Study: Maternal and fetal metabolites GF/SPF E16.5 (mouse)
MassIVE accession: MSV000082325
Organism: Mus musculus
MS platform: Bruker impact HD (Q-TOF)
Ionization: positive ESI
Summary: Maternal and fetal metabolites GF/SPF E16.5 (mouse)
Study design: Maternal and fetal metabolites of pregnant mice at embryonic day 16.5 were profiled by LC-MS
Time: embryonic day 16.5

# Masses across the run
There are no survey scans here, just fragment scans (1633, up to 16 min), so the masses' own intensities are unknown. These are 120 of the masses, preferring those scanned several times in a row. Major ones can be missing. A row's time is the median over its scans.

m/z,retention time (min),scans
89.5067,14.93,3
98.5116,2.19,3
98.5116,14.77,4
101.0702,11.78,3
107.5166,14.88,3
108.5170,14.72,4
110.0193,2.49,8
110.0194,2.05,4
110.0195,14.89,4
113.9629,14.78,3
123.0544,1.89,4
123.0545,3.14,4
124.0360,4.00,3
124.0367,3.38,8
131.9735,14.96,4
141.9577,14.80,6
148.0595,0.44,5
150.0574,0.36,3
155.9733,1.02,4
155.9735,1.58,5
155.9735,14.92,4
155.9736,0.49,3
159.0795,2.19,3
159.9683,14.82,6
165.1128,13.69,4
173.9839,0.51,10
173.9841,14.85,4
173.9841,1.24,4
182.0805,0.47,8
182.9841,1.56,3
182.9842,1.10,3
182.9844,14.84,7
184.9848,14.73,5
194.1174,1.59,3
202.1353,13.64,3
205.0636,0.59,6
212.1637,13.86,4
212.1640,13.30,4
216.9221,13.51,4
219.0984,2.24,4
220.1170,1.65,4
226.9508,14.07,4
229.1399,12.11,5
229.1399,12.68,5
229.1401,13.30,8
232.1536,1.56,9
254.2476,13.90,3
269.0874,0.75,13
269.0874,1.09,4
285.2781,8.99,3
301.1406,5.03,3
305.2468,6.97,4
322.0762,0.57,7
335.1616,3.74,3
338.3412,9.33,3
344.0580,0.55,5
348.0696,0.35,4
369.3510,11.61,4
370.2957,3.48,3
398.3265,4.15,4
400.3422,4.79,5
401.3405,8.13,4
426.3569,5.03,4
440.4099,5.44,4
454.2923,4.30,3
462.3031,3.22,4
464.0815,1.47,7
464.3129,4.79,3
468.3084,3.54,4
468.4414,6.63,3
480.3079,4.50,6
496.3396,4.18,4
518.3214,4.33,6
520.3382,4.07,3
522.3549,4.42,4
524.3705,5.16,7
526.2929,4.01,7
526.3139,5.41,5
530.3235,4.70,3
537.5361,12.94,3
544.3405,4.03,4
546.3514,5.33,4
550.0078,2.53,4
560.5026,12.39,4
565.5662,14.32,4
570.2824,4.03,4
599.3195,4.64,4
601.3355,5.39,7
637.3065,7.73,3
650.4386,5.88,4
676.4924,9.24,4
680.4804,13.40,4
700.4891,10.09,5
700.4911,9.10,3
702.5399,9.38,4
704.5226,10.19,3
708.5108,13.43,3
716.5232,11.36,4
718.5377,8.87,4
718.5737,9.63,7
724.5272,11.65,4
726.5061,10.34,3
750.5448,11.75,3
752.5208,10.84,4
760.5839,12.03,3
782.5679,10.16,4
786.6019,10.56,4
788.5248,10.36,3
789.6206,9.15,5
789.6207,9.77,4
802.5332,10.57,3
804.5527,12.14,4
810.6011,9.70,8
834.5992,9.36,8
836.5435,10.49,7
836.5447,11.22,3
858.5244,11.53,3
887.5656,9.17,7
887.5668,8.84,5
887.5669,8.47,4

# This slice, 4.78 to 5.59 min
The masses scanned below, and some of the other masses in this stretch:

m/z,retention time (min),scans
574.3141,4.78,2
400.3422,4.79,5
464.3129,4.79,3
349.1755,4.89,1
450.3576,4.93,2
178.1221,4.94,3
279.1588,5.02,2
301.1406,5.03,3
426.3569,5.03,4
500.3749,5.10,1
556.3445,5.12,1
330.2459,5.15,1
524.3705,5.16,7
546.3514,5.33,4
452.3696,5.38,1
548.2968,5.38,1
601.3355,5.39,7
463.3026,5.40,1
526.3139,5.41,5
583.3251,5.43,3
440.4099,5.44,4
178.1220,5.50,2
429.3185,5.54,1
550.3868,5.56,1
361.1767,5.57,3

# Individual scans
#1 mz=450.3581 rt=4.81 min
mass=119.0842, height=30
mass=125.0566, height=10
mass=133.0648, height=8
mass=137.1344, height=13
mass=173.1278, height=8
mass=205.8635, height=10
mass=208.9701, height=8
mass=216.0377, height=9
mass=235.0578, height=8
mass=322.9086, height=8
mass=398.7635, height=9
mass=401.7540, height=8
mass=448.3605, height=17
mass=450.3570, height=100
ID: Best ion formula, uncertain: C27H48NO4+.

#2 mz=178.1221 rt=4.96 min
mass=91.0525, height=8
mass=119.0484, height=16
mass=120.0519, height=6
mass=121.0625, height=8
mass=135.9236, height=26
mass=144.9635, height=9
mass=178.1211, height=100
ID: Best ion formula, uncertain: C11H16NO+. A better scan would help confirm this.

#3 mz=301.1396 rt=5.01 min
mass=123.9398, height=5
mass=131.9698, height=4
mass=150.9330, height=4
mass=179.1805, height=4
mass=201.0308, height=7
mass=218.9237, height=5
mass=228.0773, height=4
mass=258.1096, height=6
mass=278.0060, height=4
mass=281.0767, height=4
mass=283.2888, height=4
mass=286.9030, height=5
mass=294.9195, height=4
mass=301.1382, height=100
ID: Ion formula C16H22NaO4+; adduct and structure open. Another ion of the same compound would help confirm this.

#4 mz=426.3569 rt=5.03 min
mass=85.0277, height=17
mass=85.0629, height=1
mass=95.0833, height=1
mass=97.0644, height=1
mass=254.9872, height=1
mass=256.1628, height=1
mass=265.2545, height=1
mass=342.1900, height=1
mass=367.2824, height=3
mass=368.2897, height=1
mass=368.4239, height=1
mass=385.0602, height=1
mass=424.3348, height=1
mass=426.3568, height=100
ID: Best ion formula, uncertain: C25H48NO4+. A better scan would help confirm this. (p = 0.81).
Peaks:
- 85.0277 C4H5O2+
- 97.0644 C6H9O+
- 367.2824 C22H39O4+ loss of C3H9N
- 426.3568 precursor

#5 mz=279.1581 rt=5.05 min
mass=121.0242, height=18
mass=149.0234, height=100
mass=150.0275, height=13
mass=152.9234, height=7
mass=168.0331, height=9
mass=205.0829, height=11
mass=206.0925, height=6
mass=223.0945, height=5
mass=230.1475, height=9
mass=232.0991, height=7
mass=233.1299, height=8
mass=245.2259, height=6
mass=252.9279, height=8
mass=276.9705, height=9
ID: C16H23O4+; most likely C16H22O4 as [M+H]+. No structure assigned. (p = 0.87). Likely class: Benzene and substituted derivatives.
Structure candidates for C16H22O4 [M+H]+, most likely first:
- Dibutyl phthalate, CCCCOC(=O)c1ccccc1C(=O)OCCCC, p=0.39
- Diisobutyl phthalate, CC(C)COC(=O)c1ccccc1C(=O)OCC(C)C, p=0.07
- not listed, p=0.54
Peaks:
- 149.0234 C8H5O3+
- 223.0945 C12H15O4+ loss of C4H8

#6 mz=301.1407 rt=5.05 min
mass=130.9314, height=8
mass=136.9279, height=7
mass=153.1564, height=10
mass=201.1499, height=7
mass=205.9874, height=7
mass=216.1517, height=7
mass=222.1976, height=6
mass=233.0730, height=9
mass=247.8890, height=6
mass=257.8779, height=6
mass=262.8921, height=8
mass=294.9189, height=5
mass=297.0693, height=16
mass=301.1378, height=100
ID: Appears at about the same time as scan 5, and together they fit one molecule, C16H22O4, as [M+H]+ there and [M+Na]+ here. The ion is then C16H22NaO4+.

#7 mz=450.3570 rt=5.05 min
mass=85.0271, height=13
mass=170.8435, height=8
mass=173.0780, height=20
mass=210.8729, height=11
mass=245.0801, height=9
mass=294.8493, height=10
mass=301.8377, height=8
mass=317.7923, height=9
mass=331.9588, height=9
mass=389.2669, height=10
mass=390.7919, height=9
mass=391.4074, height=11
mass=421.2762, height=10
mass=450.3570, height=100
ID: Best ion formula, uncertain: C27H48NO4+.

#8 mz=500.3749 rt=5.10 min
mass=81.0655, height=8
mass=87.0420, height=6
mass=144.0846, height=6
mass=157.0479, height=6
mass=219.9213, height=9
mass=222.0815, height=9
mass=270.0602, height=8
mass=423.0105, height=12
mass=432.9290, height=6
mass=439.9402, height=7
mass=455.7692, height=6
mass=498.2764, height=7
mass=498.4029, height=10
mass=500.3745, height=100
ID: Best ion formula, uncertain: C31H50NO4+. A better scan would help confirm this.

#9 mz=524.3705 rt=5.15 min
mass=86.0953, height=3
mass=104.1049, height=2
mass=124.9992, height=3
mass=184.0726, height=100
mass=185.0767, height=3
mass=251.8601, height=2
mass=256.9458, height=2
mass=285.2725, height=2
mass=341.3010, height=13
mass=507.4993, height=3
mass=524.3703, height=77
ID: Ion formula C26H55NO7P+; adduct and structure open. (p = 0.98). Likely class: Glycerophospholipids. A better scan would help confirm this.
Peaks:
- 184.0726 C5H15NO4P+
- 524.3703 precursor

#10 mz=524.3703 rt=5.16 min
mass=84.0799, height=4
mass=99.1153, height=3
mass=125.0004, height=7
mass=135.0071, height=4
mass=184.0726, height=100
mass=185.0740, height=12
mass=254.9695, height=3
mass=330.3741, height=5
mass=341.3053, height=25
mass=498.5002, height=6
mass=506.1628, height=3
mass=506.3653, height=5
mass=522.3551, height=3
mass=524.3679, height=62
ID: Ion formula C26H55NO7P+; adduct and structure open. (p = 0.98). Likely class: Glycerophospholipids. A better scan would help confirm this.
Peaks:
- 184.0726 C5H15NO4P+
- 341.3053 C21H41O3+
- 524.3679 precursor

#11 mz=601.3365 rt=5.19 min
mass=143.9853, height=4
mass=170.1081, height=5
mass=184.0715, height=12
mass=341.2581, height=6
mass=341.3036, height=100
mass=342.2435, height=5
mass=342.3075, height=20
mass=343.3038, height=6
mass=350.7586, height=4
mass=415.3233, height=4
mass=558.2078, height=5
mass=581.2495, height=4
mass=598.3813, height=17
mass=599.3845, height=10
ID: A weak lead: LPI 18:0, C27H53O12P, [M+H]+. A better scan would help confirm this. (p = 0.60).
Peaks:
- 341.3036 C21H41O3+

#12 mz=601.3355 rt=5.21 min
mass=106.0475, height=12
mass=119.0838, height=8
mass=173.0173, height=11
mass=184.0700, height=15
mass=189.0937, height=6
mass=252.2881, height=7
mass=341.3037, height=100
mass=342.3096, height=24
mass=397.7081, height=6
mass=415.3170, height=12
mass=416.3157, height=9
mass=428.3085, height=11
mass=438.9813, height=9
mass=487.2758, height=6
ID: A weak lead: LPI 18:0, C27H53O12P, [M+H]+. A better scan would help confirm this. (p = 0.57).
Peaks:
- 341.3037 C21H41O3+

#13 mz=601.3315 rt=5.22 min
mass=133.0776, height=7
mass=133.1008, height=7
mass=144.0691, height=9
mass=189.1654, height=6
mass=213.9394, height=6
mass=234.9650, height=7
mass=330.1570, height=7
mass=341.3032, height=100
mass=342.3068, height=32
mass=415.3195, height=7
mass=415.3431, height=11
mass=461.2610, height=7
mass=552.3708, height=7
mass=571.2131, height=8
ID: A weak lead: LPI 18:0, C27H53O12P, [M+H]+. (p = 0.52).
Peaks:
- 133.1008 C10H13+
- 341.3032 C21H41O3+

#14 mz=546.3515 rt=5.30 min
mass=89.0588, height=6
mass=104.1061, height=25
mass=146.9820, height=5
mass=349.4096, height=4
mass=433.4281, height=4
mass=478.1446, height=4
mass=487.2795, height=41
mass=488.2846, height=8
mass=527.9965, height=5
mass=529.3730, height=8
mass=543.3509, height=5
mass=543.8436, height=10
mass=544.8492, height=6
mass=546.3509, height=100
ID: Probably LPC 18:0, C26H54NO7P, as [M+Na]+. (p = 0.89).
Peaks:
- 104.1061 C5H14NO+
- 146.9820 C2H5NaO4P+
- 487.2795 C23H45NaO7P+ loss of C3H9N
- 546.3509 precursor

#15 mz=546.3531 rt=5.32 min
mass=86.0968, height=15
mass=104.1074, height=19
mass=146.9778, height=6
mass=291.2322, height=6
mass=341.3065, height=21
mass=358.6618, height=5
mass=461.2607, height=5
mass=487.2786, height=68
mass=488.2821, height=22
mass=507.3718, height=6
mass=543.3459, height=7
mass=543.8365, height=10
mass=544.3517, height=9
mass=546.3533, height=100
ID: A weak lead: LPC 18:0, C26H54NO7P, [M+Na]+. (p = 0.68).
Peaks:
- 86.0968 C5H12N+
- 104.1074 C5H14NO+
- 341.3065 C24H39N+•
- 461.2607 C21H43NaO7P+ loss of C5H11N
- 487.2786 C23H45NaO7P+ loss of C3H9N

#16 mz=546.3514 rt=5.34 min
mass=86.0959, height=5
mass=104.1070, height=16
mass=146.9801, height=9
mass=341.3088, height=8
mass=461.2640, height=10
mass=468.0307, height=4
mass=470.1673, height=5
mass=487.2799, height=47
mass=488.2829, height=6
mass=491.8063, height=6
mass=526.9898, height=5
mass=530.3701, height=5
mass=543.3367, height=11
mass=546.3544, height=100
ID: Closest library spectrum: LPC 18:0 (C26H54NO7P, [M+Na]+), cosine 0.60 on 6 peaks; too weak to name it. Tentative formulas, best first: C26H54NNaO7P+ 0.21. By mass alone: 104.1070 C5H14NO+, 86.0959 C5H12N+.

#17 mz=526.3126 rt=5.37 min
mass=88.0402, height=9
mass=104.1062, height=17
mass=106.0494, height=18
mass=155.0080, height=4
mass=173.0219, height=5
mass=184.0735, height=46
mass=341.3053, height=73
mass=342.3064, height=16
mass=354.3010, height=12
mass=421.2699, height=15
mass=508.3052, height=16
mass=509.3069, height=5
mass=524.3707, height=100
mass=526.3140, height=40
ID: Ion formula C24H49NO9P+; adduct and structure open. (p = 1.00). Likely class: Glycerophospholipids.
Peaks:
- 104.1062 C5H14NO+
- 106.0494 C3H8NO3+
- 184.0735 C5H15NO4P+
- 341.3053 C21H41O3+
- 421.2699 C21H42O6P+
- 526.3140 precursor

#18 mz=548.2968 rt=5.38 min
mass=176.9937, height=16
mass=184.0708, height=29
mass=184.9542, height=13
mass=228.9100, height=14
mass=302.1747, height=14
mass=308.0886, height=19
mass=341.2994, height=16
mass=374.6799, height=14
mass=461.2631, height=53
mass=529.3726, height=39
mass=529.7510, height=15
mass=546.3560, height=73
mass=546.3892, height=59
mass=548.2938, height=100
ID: Ion formula C24H48NNaO9P+; adduct and structure open. Another ion of the same compound would help confirm this.

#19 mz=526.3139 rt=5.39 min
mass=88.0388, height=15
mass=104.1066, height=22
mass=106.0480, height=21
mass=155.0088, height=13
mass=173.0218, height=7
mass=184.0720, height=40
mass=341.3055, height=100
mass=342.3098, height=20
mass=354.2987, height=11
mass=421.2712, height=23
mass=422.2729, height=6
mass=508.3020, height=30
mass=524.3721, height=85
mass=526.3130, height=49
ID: Ion formula C24H49NO9P+; adduct and structure open.

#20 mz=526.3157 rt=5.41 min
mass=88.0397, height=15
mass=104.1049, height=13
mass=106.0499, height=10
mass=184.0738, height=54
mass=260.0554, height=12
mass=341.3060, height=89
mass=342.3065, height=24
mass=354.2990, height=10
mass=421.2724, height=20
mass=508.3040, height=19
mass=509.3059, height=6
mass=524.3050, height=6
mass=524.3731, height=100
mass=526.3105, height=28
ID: Ion formula C24H49NO9P+; adduct and structure open. A better scan would help confirm this.

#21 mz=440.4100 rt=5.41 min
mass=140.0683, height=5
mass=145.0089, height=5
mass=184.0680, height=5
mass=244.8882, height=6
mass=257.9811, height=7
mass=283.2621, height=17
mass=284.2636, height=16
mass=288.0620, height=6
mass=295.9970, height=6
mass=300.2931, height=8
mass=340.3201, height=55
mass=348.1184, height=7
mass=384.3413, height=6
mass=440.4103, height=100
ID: Best ion formula, uncertain: C27H54NO3+. (p = 0.60).
Peaks:
- 283.2621 C18H35O2+
- 340.3201 C21H42NO2+
- 440.4103 precursor

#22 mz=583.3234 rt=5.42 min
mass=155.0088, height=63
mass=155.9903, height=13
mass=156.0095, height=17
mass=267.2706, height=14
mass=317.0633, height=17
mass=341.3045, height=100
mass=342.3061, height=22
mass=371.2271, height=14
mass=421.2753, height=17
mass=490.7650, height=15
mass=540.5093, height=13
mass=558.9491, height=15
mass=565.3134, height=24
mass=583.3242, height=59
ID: This mass peaks at the same time as that of scan 11, and the two masses fit one molecule, C27H53O12P, as [M+H]+ there and [M+H-H2O]+ here. A weak lead: LPI 18:0, C27H53O12P, [M+H-H2O]+. (p = 0.65).
Peaks:
- 155.0088 C3H8O5P+
- 341.3045 C21H41O3+
- 565.3134 C27H50O10P+ loss of H2O
- 583.3242 precursor

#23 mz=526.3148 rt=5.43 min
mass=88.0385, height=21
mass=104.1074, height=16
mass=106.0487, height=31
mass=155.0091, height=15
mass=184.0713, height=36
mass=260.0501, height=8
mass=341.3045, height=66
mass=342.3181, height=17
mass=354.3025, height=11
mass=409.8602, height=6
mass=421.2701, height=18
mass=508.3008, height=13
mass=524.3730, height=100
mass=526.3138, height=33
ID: Ion formula C24H49NO9P+; adduct and structure open. (p = 1.00). Likely class: Glycerophospholipids.
Peaks:
- 88.0385 C3H6NO2+
- 104.1074 C5H14NO+
- 106.0487 C3H8NO3+
- 155.0091 C3H8O5P+
- 341.3045 C21H41O3+
- 421.2701 C21H42O6P+
- 508.3008 C24H47NO8P+ loss of H2O
- 526.3138 precursor

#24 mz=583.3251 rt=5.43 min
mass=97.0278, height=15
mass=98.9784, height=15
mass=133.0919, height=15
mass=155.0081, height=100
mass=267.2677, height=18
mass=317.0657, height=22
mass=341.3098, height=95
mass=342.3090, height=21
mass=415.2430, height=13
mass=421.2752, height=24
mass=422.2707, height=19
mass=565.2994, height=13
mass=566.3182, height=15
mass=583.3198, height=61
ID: This mass peaks at the same time as that of scan 11, and together they fit one molecule, C27H53O12P, as [M+H]+ there and [M+H-H2O]+ here. Going by this scan only: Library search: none. Formula: undetermined.

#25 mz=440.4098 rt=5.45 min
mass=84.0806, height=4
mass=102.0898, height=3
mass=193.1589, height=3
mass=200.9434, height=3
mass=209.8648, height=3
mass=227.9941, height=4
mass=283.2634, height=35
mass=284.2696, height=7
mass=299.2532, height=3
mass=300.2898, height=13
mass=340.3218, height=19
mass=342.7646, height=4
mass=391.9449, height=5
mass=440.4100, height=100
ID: Best ion formula, uncertain: C27H54NO3+. (p = 0.59).
Peaks:
- 84.0806 C5H10N+
- 193.1589 C13H21O+
- 283.2634 C18H35O2+
- 300.2898 C18H38NO2+
- 440.4100 precursor

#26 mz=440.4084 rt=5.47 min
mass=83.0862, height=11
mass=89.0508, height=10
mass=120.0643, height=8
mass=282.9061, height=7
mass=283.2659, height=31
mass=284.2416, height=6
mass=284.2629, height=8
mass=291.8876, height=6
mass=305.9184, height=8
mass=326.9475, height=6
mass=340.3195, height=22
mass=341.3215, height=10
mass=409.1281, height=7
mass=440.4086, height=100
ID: Best ion formula, uncertain: C27H54NO3+. A better scan would help confirm this.

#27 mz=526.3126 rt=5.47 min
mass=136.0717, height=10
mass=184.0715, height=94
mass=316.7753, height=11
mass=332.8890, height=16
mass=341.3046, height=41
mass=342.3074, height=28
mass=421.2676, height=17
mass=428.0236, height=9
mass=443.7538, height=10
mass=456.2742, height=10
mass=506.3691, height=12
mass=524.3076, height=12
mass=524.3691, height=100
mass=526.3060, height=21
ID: Ion formula C24H49NO9P+; adduct and structure open. A better scan would help confirm this.

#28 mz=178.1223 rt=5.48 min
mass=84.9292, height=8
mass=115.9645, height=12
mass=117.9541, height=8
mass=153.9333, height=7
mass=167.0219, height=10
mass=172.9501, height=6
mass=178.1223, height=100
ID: Best ion formula, uncertain: C11H16NO+.

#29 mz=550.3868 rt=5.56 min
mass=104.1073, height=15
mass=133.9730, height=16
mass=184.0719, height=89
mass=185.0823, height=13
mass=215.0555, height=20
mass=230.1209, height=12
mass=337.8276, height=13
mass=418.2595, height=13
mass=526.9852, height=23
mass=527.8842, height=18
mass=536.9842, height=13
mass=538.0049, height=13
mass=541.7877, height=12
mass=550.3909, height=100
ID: [M+H]+ of LPC 20:1, C28H56NO7P (rule-based lipid annotation).
Peaks:
- 104.1073 C5H14NO+
- 184.0719 C5H15NO4P+
- 185.0823 C12H11NO+•
- 418.2595 C25H39O3P+•

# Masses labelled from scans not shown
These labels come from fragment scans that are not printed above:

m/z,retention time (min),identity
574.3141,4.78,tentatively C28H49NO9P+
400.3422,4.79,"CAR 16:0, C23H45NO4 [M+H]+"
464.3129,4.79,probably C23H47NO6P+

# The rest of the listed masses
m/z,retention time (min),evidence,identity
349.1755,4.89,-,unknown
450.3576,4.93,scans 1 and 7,tentatively C27H48NO4+
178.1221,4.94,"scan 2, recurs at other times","tentatively C11H16NO+ (perhaps background, or a peak's tail)"
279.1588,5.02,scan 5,probably C16H22O4 [M+H]+
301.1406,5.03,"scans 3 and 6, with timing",probably [M+Na]+ of the molecule that gives 279.1588 (C16H22O4)
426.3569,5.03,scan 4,tentatively C25H48NO4+
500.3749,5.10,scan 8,tentatively C31H50NO4+
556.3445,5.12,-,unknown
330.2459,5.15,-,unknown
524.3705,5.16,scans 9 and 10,probably C26H55NO7P+
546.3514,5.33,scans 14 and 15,"likely LPC 18:0, C26H54NO7P [M+Na]+"
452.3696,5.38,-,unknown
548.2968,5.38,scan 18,probably C24H48NNaO9P+
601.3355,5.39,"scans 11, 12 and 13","tentatively LPI 18:0, C27H53O12P [M+H]+"
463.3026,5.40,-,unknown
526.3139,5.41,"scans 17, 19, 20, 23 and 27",C24H49NO9P+
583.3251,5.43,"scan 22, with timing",probably [M+H-H2O]+ of the molecule that gives 601.3355 (tentatively LPI 18:0)
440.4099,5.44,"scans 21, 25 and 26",tentatively C27H54NO3+
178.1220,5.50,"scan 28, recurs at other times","tentatively C11H16NO+ (perhaps background, or a peak's tail)"
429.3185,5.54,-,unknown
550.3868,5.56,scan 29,"LPC 20:1, C28H56NO7P [M+H]+"
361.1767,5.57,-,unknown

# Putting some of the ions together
- At 5.02 min, 2 masses probably come from one molecule, C16H22O4: 279.1588 [M+H]+ and 301.1406 [M+Na]+.
- At 5.39 min, 2 masses probably come from one molecule, tentatively LPI 18:0 (C27H53O12P): 601.3355 [M+H]+ and 583.3251 [M+H-H2O]+.